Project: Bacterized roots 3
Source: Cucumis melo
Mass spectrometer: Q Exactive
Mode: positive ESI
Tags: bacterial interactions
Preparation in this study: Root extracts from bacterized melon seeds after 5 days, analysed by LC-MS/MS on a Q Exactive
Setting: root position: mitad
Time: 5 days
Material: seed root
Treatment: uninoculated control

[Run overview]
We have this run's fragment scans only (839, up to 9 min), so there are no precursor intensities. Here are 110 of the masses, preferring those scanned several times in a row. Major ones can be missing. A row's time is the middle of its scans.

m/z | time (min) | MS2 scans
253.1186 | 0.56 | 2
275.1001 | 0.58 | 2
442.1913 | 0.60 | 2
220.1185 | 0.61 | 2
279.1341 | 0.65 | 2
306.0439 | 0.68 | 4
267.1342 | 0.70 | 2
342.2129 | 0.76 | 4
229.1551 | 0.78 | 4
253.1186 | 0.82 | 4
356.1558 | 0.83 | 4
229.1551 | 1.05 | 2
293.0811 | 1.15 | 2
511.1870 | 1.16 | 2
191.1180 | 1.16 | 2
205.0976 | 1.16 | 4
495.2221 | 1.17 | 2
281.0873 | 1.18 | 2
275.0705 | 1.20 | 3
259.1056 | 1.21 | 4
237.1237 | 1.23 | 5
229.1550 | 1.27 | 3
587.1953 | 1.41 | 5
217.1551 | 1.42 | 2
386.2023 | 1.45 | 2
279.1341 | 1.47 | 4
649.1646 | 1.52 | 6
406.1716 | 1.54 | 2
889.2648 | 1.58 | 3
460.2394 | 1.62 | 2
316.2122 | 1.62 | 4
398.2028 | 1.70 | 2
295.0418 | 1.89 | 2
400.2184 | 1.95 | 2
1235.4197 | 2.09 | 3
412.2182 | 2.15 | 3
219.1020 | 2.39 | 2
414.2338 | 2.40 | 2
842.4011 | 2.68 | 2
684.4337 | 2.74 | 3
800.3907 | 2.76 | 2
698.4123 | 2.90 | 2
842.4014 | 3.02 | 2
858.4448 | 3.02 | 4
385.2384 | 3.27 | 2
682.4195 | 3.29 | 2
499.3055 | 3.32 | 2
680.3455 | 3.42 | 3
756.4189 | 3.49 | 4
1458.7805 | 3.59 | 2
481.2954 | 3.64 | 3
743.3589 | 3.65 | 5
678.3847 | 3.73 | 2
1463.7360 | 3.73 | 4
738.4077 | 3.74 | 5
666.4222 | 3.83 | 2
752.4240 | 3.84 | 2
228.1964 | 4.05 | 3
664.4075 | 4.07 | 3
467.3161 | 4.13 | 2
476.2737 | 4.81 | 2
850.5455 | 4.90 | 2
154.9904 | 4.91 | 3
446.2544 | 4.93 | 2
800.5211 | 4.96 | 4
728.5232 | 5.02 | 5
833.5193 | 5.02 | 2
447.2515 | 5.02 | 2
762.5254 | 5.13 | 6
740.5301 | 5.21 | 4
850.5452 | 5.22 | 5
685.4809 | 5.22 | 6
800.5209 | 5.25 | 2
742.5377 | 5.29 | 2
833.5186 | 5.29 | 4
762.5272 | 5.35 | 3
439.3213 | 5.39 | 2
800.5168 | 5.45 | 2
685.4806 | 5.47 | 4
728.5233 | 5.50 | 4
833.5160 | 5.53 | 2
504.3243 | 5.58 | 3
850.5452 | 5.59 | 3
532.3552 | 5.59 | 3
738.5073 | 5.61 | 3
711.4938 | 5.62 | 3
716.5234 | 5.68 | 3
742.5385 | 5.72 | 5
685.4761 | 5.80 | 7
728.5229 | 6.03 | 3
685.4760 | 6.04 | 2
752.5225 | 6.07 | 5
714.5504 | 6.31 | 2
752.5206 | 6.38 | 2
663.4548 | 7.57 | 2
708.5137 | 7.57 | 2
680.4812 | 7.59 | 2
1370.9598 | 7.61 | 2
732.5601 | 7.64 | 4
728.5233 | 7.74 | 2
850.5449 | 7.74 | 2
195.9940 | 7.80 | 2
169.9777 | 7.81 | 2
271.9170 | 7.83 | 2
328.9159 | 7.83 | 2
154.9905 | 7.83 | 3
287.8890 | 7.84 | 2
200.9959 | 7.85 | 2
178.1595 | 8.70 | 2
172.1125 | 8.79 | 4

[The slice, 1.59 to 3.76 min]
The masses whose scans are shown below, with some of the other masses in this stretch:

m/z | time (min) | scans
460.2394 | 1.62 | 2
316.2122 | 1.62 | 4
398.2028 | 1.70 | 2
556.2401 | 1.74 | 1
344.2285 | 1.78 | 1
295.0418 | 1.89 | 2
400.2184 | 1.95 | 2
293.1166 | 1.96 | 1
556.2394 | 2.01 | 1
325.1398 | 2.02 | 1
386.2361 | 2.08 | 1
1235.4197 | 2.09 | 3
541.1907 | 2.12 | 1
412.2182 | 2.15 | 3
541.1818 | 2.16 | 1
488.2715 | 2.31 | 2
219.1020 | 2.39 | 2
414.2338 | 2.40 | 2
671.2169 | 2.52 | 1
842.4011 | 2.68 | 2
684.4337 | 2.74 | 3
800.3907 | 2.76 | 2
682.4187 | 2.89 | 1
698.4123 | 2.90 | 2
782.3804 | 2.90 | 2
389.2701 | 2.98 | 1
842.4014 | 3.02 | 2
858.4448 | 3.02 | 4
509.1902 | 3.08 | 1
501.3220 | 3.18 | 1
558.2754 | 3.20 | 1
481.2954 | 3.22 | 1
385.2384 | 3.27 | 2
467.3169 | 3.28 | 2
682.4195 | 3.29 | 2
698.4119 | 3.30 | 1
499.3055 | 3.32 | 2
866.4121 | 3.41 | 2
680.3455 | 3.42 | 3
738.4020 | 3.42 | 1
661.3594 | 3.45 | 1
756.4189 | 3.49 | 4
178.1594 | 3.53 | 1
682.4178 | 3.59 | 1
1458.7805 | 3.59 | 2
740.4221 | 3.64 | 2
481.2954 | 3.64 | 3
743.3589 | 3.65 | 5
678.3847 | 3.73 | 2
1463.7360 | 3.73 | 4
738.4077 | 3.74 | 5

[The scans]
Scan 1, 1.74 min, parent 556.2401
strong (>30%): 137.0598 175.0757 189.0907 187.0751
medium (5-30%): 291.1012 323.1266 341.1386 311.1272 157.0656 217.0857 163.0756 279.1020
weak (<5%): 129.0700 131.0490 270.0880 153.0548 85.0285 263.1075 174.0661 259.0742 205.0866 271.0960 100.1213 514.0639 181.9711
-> [M+NH4]+ of C26H34O12; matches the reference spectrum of COc1cc(C(O)C2COC(c3ccc(OC4OC(CO)C(O)C(O)C4O)c(OC)c3)C2CO)ccc1O. A positional isomer or stereoisomer could give the same spectrum. Belongs to Lignan glycosides.
Assigned peaks: 291.1012 C19H15O3+ | 279.1020 C18H15O3+ | 271.0960 C16H15O4+ | 217.0857 C13H13O3+ | 205.0866 C12H13O3+ | 189.0907 C12H13O2+ | 187.0751 C12H11O2+ | 175.0757 C11H11O2+ | 163.0756 C10H11O2+ | 157.0656 C11H9O+ | 153.0548 C8H9O3+ | 137.0598 C8H9O2+

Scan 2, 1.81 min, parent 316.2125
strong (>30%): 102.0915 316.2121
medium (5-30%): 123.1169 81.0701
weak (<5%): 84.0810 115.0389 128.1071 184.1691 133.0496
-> Ion C16H30NO5+, likely [M+H]+ of C16H29NO5; structure open. (p = 0.91). Likely class: Fatty Acyls.
Assigned peaks: 316.2121 precursor | 123.1169 C9H15+ | 102.0915 C5H12NO+ | 81.0701 C6H9+
Chance of each structure for C16H29NO5 [M+H]+: COC(=O)CCC(=O)OCCN1C(C)(C)CC(O)CC1(C)C (11%) | CC1(C)CC(OC(=O)CCCC(=O)O)CC(C)(C)N1CCO (in silico) (3%) | COC(=O)CCC(=O)OC1CC(C)(C)N(CCO)C(C)(C)C1 (in silico) (3%) | none of these (83%)

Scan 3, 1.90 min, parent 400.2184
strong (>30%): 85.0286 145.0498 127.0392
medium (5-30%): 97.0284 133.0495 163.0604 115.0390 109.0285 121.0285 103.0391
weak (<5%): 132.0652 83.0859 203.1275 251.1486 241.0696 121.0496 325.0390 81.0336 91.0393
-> Ion C16H34NO10+, likely [M+NH4]+ of C16H30O10; structure open. (p = 0.99). Likely class: Fatty Acyls.
Assigned peaks: 163.0604 C6H11O5+ | 145.0498 C6H9O4+ | 133.0495 C5H9O4+ | 127.0392 C6H7O3+ | 121.0285 C7H5O2+ | 115.0390 C5H7O3+ | 109.0285 C6H5O2+ | 103.0391 C4H7O3+ | 97.0284 C5H5O2+ | 85.0286 C4H5O2+
Chance of each structure for C16H30O10 [M+NH4]+: CC(C)CCOC1OC(COC2OCC(O)C(O)C2O)C(O)C(O)C1O (13%) | CCCCCOC1OC(COC2OCC(O)C(O)C2O)C(O)C(O)C1O (in silico) (7%) | none of these (80%)

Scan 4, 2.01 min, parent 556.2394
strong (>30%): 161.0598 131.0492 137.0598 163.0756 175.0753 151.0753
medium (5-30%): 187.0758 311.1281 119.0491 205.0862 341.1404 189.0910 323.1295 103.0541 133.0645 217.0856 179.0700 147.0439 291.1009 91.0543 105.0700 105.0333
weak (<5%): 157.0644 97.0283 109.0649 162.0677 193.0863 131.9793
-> [M+NH4]+ of C26H34O12; a weak lead is COc1cc(C(OC2OC(CO)C(O)C(O)C2O)C(CO)Oc2ccc(C=CCO)cc2OC)ccc1O or something close to it. (p = 0.53).
Assigned peaks: 291.1009 C19H15O3+ | 217.0856 C13H13O3+ | 205.0862 C12H13O3+ | 193.0863 C11H13O3+ | 189.0910 C12H13O2+ | 187.0758 C12H11O2+ | 179.0700 C10H11O3+ | 175.0753 C11H11O2+ | 163.0756 C10H11O2+ | 161.0598 C10H9O2+ | 157.0644 C11H9O+ | 151.0753 C9H11O2+ | 147.0439 C9H7O2+ | 137.0598 C8H9O2+ | 133.0645 C9H9O+ | 131.0492 C9H7O+ | 119.0491 C8H7O+ | 109.0649 C7H9O+ | 105.0700 C8H9+ | 105.0333 C7H5O+ | 103.0541 C8H7+ | 97.0283 C5H5O2+ | 91.0543 C7H7+

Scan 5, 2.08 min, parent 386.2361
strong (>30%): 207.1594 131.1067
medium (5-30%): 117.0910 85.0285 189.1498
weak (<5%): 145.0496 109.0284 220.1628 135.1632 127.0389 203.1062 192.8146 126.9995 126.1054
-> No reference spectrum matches. Ranked ion formulas (unconfirmed): C20H36NO4S+, score 0.73. Top candidate: [M+H]+ of C20H35NO4S. Under C20H36NO4S+: fragments: 207.1594 C10H23O4+, 131.1067 C7H15O2+, 117.0910 C6H13O2+, 85.0285 C4H5O2+.

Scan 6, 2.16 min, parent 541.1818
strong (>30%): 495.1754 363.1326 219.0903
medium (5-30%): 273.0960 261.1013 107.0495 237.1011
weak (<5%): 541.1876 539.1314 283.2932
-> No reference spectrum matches. Ranked ion formulas (unconfirmed): C23H35NaO11P+, score 0.32. Neutral losses: CH2O2 to 495.1754. Small ions: 107.0495 C7H7O+.

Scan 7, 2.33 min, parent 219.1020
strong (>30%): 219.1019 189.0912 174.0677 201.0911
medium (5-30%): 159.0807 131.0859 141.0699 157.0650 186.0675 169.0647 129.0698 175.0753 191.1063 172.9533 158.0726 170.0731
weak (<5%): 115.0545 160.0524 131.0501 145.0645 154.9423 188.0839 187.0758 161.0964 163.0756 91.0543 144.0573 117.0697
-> Ion formula C13H15O3+; adduct and structure open. (p = 1.00).
Assigned peaks: 219.1019 precursor | 201.0911 C13H13O2+ loss of H2O | 191.1063 C12H15O2+ loss of CO | 189.0912 C12H13O2+ loss of CH2O | 186.0675 C12H10O2+• | 175.0753 C11H11O2+ loss of C2H4O | 174.0677 C11H10O2+• | 169.0647 C12H9O+ | 159.0807 C11H11O+ loss of C2H4O2 | 157.0650 C11H9O+ loss of C2H6O2 | 141.0699 C11H9+ loss of C2H6O3 | 131.0859 C10H11+ loss of C3H4O3 | 129.0698 C10H9+ loss of C3H6O3

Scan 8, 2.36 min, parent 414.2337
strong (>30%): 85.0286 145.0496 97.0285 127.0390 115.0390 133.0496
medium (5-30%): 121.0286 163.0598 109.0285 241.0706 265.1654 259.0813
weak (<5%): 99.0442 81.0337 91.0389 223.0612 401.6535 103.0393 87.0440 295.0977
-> Ion C17H36NO10+, likely [M+NH4]+ of C17H32O10; structure open. (p = 1.00). Likely class: Fatty Acyls.
Assigned peaks: 265.1654 C12H25O6+ | 163.0598 C6H11O5+ | 145.0496 C6H9O4+ | 133.0496 C5H9O4+ | 127.0390 C6H7O3+ | 121.0286 C7H5O2+ | 115.0390 C5H7O3+ | 109.0285 C6H5O2+ | 99.0442 C5H7O2+ | 97.0285 C5H5O2+ | 85.0286 C4H5O2+
Chance of each structure for C17H32O10 [M+NH4]+: hexyl 6-O-pentopyranosylhexopyranoside, CCCCCCOC1OC(COC2OCC(O)C(O)C2O)C(O)C(O)C1O (42%) | 1-Hexanol arabinosylglucoside, CCCCCCOC1OC(COC2OC(CO)C(O)C2O)C(O)C(O)C1O (9%) | none of these (49%)

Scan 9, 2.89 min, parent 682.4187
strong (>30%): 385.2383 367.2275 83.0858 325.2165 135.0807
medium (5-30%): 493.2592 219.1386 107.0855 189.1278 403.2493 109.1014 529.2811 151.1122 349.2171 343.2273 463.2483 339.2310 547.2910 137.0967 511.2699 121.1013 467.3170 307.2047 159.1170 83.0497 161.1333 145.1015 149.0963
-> Ion C36H60NO11+, likely [M+NH4]+ of C36H56O11; structure open. (p = 0.96). Likely class: Steroids and steroid derivatives.
Assigned peaks: 403.2493 C24H35O5+ | 385.2383 C24H33O4+ | 367.2275 C24H31O3+ | 349.2171 C24H29O2+ | 343.2273 C22H31O3+ | 339.2310 C23H31O2+ | 325.2165 C22H29O2+ | 307.2047 C22H27O+ | 219.1386 C14H19O2+ | 189.1278 C13H17O+ | 161.1333 C12H17+ | 159.1170 C12H15+ | 151.1122 C10H15O+ | 149.0963 C10H13O+ | 145.1015 C11H13+ | 137.0967 C9H13O+ | 135.0807 C9H11O+ | 121.1013 C9H13+ | 109.1014 C8H13+ | 107.0855 C8H11+ | 83.0858 C6H11+ | 83.0497 C5H7O+

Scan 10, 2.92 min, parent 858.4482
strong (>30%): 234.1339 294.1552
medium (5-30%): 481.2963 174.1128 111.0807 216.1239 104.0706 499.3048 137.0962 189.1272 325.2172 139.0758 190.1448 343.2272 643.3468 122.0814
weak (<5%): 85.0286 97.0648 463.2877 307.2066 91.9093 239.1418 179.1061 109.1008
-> Ion formula C42H68NO17+; adduct and structure open. (p = 0.92). Likely class: Steroids and steroid derivatives.
Assigned peaks: 499.3048 C30H43O6+ | 481.2963 C30H41O5+ | 343.2272 C22H31O3+ | 325.2172 C22H29O2+ | 307.2066 C22H27O+ | 294.1552 C12H24NO7+ | 234.1339 C10H20NO5+ | 216.1239 C10H18NO4+ | 190.1448 C9H20NO3+ | 189.1272 C13H17O+ | 174.1128 C8H16NO3+ | 139.0758 C8H11O2+ | 137.0962 C9H13O+ | 122.0814 C4H12NO3+ | 111.0807 C7H11O+ | 104.0706 C4H10NO2+ | 97.0648 C6H9O+ | 85.0286 C4H5O2+

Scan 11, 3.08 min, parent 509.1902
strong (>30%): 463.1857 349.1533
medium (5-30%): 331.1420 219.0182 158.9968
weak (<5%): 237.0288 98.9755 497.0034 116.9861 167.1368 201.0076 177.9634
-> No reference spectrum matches. Ranked ion formulas (unconfirmed): C23H33N4O5S2+, score 0.15. Neutral losses: CH2O2 to 463.1857.

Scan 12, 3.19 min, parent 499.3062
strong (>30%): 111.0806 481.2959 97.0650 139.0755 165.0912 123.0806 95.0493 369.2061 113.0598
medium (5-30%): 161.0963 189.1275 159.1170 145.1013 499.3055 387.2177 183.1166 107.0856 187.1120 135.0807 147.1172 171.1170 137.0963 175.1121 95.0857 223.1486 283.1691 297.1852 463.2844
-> Ion formula C30H43O6+; adduct and structure open. (p = 1.00). Likely class: Steroids and steroid derivatives.
Assigned peaks: 499.3055 precursor | 481.2959 C30H41O5+ loss of H2O | 463.2844 C30H39O4+ loss of 2 H2O | 387.2177 C23H31O5+ | 369.2061 C23H29O4+ | 297.1852 C20H25O2+ | 283.1691 C19H23O2+ | 223.1486 C17H19+ | 189.1275 C13H17O+ | 187.1120 C13H15O+ | 183.1166 C14H15+ | 175.1121 C12H15O+ | 171.1170 C13H15+ | 165.0912 C10H13O2+ | 161.0963 C11H13O+ | 159.1170 C12H15+ | 147.1172 C11H15+ | 145.1013 C11H13+ | 139.0755 C8H11O2+ | 137.0963 C9H13O+ | 135.0807 C9H11O+ | 123.0806 C8H11O+ | 113.0598 C6H9O2+ | 111.0806 C7H11O+ | 107.0856 C8H11+ | 97.0650 C6H9O+ | 95.0857 C7H11+ | 95.0493 C6H7O+

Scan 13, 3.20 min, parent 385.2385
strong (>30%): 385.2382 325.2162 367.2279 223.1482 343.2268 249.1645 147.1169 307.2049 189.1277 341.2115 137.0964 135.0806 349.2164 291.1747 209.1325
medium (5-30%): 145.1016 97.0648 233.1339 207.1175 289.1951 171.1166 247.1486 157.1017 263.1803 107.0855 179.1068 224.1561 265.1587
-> Ion formula C24H33O4+; adduct and structure open. (p = 1.00). Likely class: Steroids and steroid derivatives. Possibly formed in the source.
Assigned peaks: 385.2382 precursor | 367.2279 C24H31O3+ loss of H2O | 349.2164 C24H29O2+ loss of 2 H2O | 343.2268 C22H31O3+ loss of C2H2O | 341.2115 C22H29O3+ loss of C2H4O | 325.2162 C22H29O2+ loss of C2H4O2 | 307.2049 C22H27O+ loss of C2H6O3 | 291.1747 C21H23O+ | 289.1951 C22H25+ | 265.1587 C19H21O+ | 263.1803 C20H23+ | 249.1645 C19H21+ | 224.1561 C17H20+• | 223.1482 C17H19+ | 209.1325 C16H17+ | 207.1175 C16H15+ | 189.1277 C13H17O+ | 179.1068 C11H15O2+ | 171.1166 C13H15+ | 157.1017 C12H13+ | 147.1169 C11H15+ | 145.1016 C11H13+ | 137.0964 C9H13O+ | 135.0806 C9H11O+ | 107.0855 C8H11+ | 97.0648 C6H9O+

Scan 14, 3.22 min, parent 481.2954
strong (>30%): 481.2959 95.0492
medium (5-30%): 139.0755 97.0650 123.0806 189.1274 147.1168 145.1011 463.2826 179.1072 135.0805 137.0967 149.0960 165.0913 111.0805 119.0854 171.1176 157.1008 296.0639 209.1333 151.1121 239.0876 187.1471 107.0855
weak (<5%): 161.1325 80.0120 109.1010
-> Ion formula C30H41O5+; adduct and structure open. (p = 1.00). Likely class: Steroids and steroid derivatives. Possibly formed in the source.
Assigned peaks: 481.2959 precursor | 463.2826 C30H39O4+ loss of H2O | 209.1333 C16H17+ | 189.1274 C13H17O+ | 179.1072 C11H15O2+ | 171.1176 C13H15+ | 165.0913 C10H13O2+ | 161.1325 C12H17+ | 157.1008 C12H13+ | 151.1121 C10H15O+ | 149.0960 C10H13O+ | 147.1168 C11H15+ | 145.1011 C11H13+ | 139.0755 C8H11O2+ | 137.0967 C9H13O+ | 135.0805 C9H11O+ | 123.0806 C8H11O+ | 119.0854 C9H11+ | 111.0805 C7H11O+ | 109.1010 C8H13+ | 107.0855 C8H11+ | 97.0650 C6H9O+ | 95.0492 C6H7O+

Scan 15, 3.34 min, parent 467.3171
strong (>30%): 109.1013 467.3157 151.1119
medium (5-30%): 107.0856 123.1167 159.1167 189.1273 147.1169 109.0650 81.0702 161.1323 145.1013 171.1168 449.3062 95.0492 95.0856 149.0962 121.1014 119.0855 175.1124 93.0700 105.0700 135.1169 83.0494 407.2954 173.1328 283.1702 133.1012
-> Ion formula C30H43O4+; adduct and structure open. (p = 0.97).
Assigned peaks: 467.3157 precursor | 449.3062 C30H41O3+ loss of H2O | 407.2954 C28H39O2+ loss of C2H4O2 | 283.1702 C19H23O2+ | 189.1273 C13H17O+ | 175.1124 C12H15O+ | 173.1328 C13H17+ | 171.1168 C13H15+ | 161.1323 C12H17+ | 159.1167 C12H15+ | 151.1119 C10H15O+ | 149.0962 C10H13O+ | 147.1169 C11H15+ | 145.1013 C11H13+ | 135.1169 C10H15+ | 133.1012 C10H13+ | 123.1167 C9H15+ | 121.1014 C9H13+ | 119.0855 C9H11+ | 109.1013 C8H13+ | 109.0650 C7H9O+ | 107.0856 C8H11+ | 105.0700 C8H9+ | 95.0856 C7H11+ | 95.0492 C6H7O+ | 93.0700 C7H9+ | 83.0494 C5H7O+ | 81.0702 C6H9+

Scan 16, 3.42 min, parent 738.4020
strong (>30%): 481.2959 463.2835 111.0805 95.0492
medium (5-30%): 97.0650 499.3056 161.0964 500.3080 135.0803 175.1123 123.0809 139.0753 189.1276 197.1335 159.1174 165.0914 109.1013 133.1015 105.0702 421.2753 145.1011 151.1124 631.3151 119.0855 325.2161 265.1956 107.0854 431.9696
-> Ion formula C38H60NO13+; adduct and structure open. (p = 1.00). Likely class: Steroids and steroid derivatives.
Assigned peaks: 500.3080 C22H46NO11+ | 499.3056 C30H43O6+ | 481.2959 C30H41O5+ | 421.2753 C28H37O3+ | 325.2161 C22H29O2+ | 265.1956 C20H25+ | 197.1335 C15H17+ | 189.1276 C13H17O+ | 175.1123 C12H15O+ | 165.0914 C10H13O2+ | 161.0964 C11H13O+ | 159.1174 C12H15+ | 151.1124 C10H15O+ | 145.1011 C11H13+ | 139.0753 C8H11O2+ | 135.0803 C9H11O+ | 133.1015 C10H13+ | 123.0809 C8H11O+ | 119.0855 C9H11+ | 111.0805 C7H11O+ | 109.1013 C8H13+ | 107.0854 C8H11+ | 105.0702 C8H9+ | 97.0650 C6H9O+ | 95.0492 C6H7O+

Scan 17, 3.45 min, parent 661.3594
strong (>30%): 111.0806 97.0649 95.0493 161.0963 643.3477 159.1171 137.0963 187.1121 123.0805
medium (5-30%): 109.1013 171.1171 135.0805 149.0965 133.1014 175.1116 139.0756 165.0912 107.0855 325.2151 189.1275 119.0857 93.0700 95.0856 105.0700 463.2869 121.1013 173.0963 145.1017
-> Ion C36H53O11+, likely [M+H]+ of C36H52O11; structure open. (p = 0.73). Likely class: Steroids and steroid derivatives.
Assigned peaks: 643.3477 C36H51O10+ loss of H2O | 463.2869 C30H39O4+ | 325.2151 C22H29O2+ | 189.1275 C13H17O+ | 187.1121 C13H15O+ | 175.1116 C12H15O+ | 173.0963 C12H13O+ | 171.1171 C13H15+ | 165.0912 C10H13O2+ | 161.0963 C11H13O+ | 159.1171 C12H15+ | 149.0965 C10H13O+ | 145.1017 C11H13+ | 139.0756 C8H11O2+ | 137.0963 C9H13O+ | 135.0805 C9H11O+ | 133.1014 C10H13+ | 123.0805 C8H11O+ | 121.1013 C9H13+ | 119.0857 C9H11+ | 111.0806 C7H11O+ | 109.1013 C8H13+ | 107.0855 C8H11+ | 105.0700 C8H9+ | 97.0649 C6H9O+ | 95.0856 C7H11+ | 95.0493 C6H7O+ | 93.0700 C7H9+

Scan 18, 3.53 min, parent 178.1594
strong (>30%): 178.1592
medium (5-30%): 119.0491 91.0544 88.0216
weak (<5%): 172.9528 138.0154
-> Ion formula probably C12H20N+.

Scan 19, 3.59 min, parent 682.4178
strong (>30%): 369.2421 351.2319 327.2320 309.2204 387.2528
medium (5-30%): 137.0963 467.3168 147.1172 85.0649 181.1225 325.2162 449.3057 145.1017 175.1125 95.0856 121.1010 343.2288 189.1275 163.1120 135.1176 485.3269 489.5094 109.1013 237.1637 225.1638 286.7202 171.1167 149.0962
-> Ion C36H60NO11+, likely [M+NH4]+ of C36H56O11; structure open. (p = 0.95). Likely class: Steroids and steroid derivatives.
Assigned peaks: 485.3269 C30H45O5+ | 387.2528 C24H35O4+ | 369.2421 C24H33O3+ | 351.2319 C24H31O2+ | 327.2320 C22H31O2+ | 325.2162 C22H29O2+ | 309.2204 C22H29O+ | 237.1637 C18H21+ | 225.1638 C17H21+ | 189.1275 C13H17O+ | 181.1225 C11H17O2+ | 175.1125 C12H15O+ | 171.1167 C13H15+ | 163.1120 C11H15O+ | 149.0962 C10H13O+ | 147.1172 C11H15+ | 145.1017 C11H13+ | 137.0963 C9H13O+ | 135.1176 C10H15+ | 121.1010 C9H13+ | 109.1013 C8H13+ | 95.0856 C7H11+ | 85.0649 C5H9O+

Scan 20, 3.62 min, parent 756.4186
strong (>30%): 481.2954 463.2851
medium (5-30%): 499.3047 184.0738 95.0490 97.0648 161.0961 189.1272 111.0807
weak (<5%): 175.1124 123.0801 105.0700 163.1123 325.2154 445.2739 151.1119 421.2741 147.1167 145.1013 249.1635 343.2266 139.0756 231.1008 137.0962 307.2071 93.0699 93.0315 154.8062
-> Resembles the [M+NH4]+ spectrum of Cucurbitacin B 2-O-beta-D-glucoside (CC(=O)OC(C)(C)C=CC(=O)C(C)(O)C1C(O)CC2(C)C3CC=C4C(CC(OC5OC(CO)C(O)C(O)C5O)C(=O)C4(C)C)C3(C)C(=O)CC12C, m/z 738.4059); the precursor differs by +H2O. That gives C38H62NO14+. The scaffold is a hypothesis.
Assigned peaks: 499.3047 C30H43O6+ | 343.2266 C22H31O3+ | 325.2154 C22H29O2+ | 231.1008 C14H15O3+ | 189.1272 C13H17O+ | 175.1124 C12H15O+ | 163.1123 C11H15O+ | 161.0961 C11H13O+ | 151.1119 C10H15O+ | 147.1167 C11H15+ | 145.1013 C11H13+ | 139.0756 C8H11O2+ | 137.0962 C9H13O+ | 123.0801 C8H11O+ | 111.0807 C7H11O+ | 105.0700 C8H9+ | 97.0648 C6H9O+ | 95.0490 C6H7O+ | 93.0699 C7H9+

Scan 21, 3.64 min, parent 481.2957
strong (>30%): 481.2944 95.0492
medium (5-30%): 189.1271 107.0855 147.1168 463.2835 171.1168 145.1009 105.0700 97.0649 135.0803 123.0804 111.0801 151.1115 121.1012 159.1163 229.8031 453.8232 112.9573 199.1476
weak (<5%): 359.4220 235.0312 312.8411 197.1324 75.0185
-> Ion formula C30H41O5+; adduct and structure open. (p = 1.00).
Assigned peaks: 481.2944 precursor | 463.2835 C30H39O4+ loss of H2O | 199.1476 C15H19+ | 197.1324 C15H17+ | 189.1271 C13H17O+ | 171.1168 C13H15+ | 159.1163 C12H15+ | 151.1115 C10H15O+ | 147.1168 C11H15+ | 145.1009 C11H13+ | 135.0803 C9H11O+ | 123.0804 C8H11O+ | 121.1012 C9H13+ | 111.0801 C7H11O+ | 107.0855 C8H11+ | 105.0700 C8H9+ | 97.0649 C6H9O+ | 95.0492 C6H7O+

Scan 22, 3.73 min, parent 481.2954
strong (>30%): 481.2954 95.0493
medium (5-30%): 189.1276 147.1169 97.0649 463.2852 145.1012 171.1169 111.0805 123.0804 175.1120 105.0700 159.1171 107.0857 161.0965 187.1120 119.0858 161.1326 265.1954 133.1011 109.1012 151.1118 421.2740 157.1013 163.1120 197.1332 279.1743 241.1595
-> Ion formula C30H41O5+; adduct and structure open. (p = 1.00). Likely class: Steroids and steroid derivatives. Possibly formed in the source.
Assigned peaks: 481.2954 precursor | 463.2852 C30H39O4+ loss of H2O | 421.2740 C28H37O3+ loss of C2H4O2 | 279.1743 C20H23O+ | 265.1954 C20H25+ | 241.1595 C17H21O+ | 197.1332 C15H17+ | 189.1276 C13H17O+ | 187.1120 C13H15O+ | 175.1120 C12H15O+ | 171.1169 C13H15+ | 163.1120 C11H15O+ | 161.1326 C12H17+ | 161.0965 C11H13O+ | 159.1171 C12H15+ | 157.1013 C12H13+ | 151.1118 C10H15O+ | 147.1169 C11H15+ | 145.1012 C11H13+ | 133.1011 C10H13+ | 123.0804 C8H11O+ | 119.0858 C9H11+ | 111.0805 C7H11O+ | 109.1012 C8H13+ | 107.0857 C8H11+ | 105.0700 C8H9+ | 97.0649 C6H9O+ | 95.0493 C6H7O+

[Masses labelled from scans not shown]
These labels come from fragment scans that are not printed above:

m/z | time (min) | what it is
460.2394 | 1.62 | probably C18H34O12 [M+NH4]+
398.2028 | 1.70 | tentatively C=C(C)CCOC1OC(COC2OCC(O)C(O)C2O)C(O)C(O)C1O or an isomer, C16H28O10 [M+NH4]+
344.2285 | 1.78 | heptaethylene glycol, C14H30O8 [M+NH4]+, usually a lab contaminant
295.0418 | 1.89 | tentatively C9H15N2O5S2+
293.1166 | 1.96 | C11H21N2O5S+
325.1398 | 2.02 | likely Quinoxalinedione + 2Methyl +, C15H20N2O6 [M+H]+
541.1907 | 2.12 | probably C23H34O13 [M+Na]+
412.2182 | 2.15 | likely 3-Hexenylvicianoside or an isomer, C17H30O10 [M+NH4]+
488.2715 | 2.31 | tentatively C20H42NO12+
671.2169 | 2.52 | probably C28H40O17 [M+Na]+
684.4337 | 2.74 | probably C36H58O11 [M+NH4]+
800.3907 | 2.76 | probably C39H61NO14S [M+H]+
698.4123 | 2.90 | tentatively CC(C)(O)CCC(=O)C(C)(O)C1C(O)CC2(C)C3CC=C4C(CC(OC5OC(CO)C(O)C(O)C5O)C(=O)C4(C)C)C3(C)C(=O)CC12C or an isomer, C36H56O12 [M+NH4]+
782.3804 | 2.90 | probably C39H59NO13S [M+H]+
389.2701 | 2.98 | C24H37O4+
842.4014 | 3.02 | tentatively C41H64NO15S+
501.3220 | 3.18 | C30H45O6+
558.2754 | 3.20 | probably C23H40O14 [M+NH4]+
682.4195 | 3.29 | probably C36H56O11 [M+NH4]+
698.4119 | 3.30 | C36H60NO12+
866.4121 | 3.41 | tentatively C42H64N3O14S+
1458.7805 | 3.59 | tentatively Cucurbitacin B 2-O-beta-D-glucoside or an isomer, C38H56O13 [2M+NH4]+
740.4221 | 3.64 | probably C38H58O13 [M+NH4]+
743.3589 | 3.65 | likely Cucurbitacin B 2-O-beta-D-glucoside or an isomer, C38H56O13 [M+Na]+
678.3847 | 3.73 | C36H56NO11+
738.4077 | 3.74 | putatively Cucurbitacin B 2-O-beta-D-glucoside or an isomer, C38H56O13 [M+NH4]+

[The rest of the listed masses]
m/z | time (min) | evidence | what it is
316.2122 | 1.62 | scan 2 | probably C16H29NO5 [M+H]+
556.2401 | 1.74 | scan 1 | putatively COc1cc(C(O)C2COC(c3ccc(OC4OC(CO)C(O)C(O)C4O)c(OC)c3)C2CO)ccc1O or an isomer, C26H34O12 [M+NH4]+
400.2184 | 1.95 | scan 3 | probably C16H30O10 [M+NH4]+
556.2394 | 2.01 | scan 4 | tentatively COc1cc(C(OC2OC(CO)C(O)C(O)C2O)C(CO)Oc2ccc(C=CCO)cc2OC)ccc1O or an isomer, C26H34O12 [M+NH4]+
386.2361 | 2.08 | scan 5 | not assigned
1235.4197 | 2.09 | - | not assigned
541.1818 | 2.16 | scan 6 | not assigned
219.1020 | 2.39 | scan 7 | C13H15O3+
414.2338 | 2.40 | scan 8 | probably C17H32O10 [M+NH4]+
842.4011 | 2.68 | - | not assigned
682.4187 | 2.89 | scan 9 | probably C36H56O11 [M+NH4]+
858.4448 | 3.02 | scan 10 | C42H68NO17+
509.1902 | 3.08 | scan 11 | not assigned
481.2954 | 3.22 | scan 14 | C30H41O5+
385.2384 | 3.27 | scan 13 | C24H33O4+
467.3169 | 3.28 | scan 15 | C30H43O4+
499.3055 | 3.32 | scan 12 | C30H43O6+
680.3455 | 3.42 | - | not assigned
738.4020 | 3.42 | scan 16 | C38H60NO13+
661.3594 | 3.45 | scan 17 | probably C36H52O11 [M+H]+
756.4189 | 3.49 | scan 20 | C38H62NO14+
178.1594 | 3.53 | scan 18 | tentatively C12H20N+
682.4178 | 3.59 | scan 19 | probably C36H56O11 [M+NH4]+
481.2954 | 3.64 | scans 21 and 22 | C30H41O5+
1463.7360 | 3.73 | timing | probably [2M+Na]+ of the molecule that gives 738.4077 (putatively Cucurbitacin B 2-O-beta-D-glucoside or an isomer)

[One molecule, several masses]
- At 3.74 min, 2 masses probably come from one molecule, putatively Cucurbitacin B 2-O-beta-D-glucoside or an isomer (C38H56O13): 738.4077 [M+NH4]+ and 1463.7360 [2M+Na]+.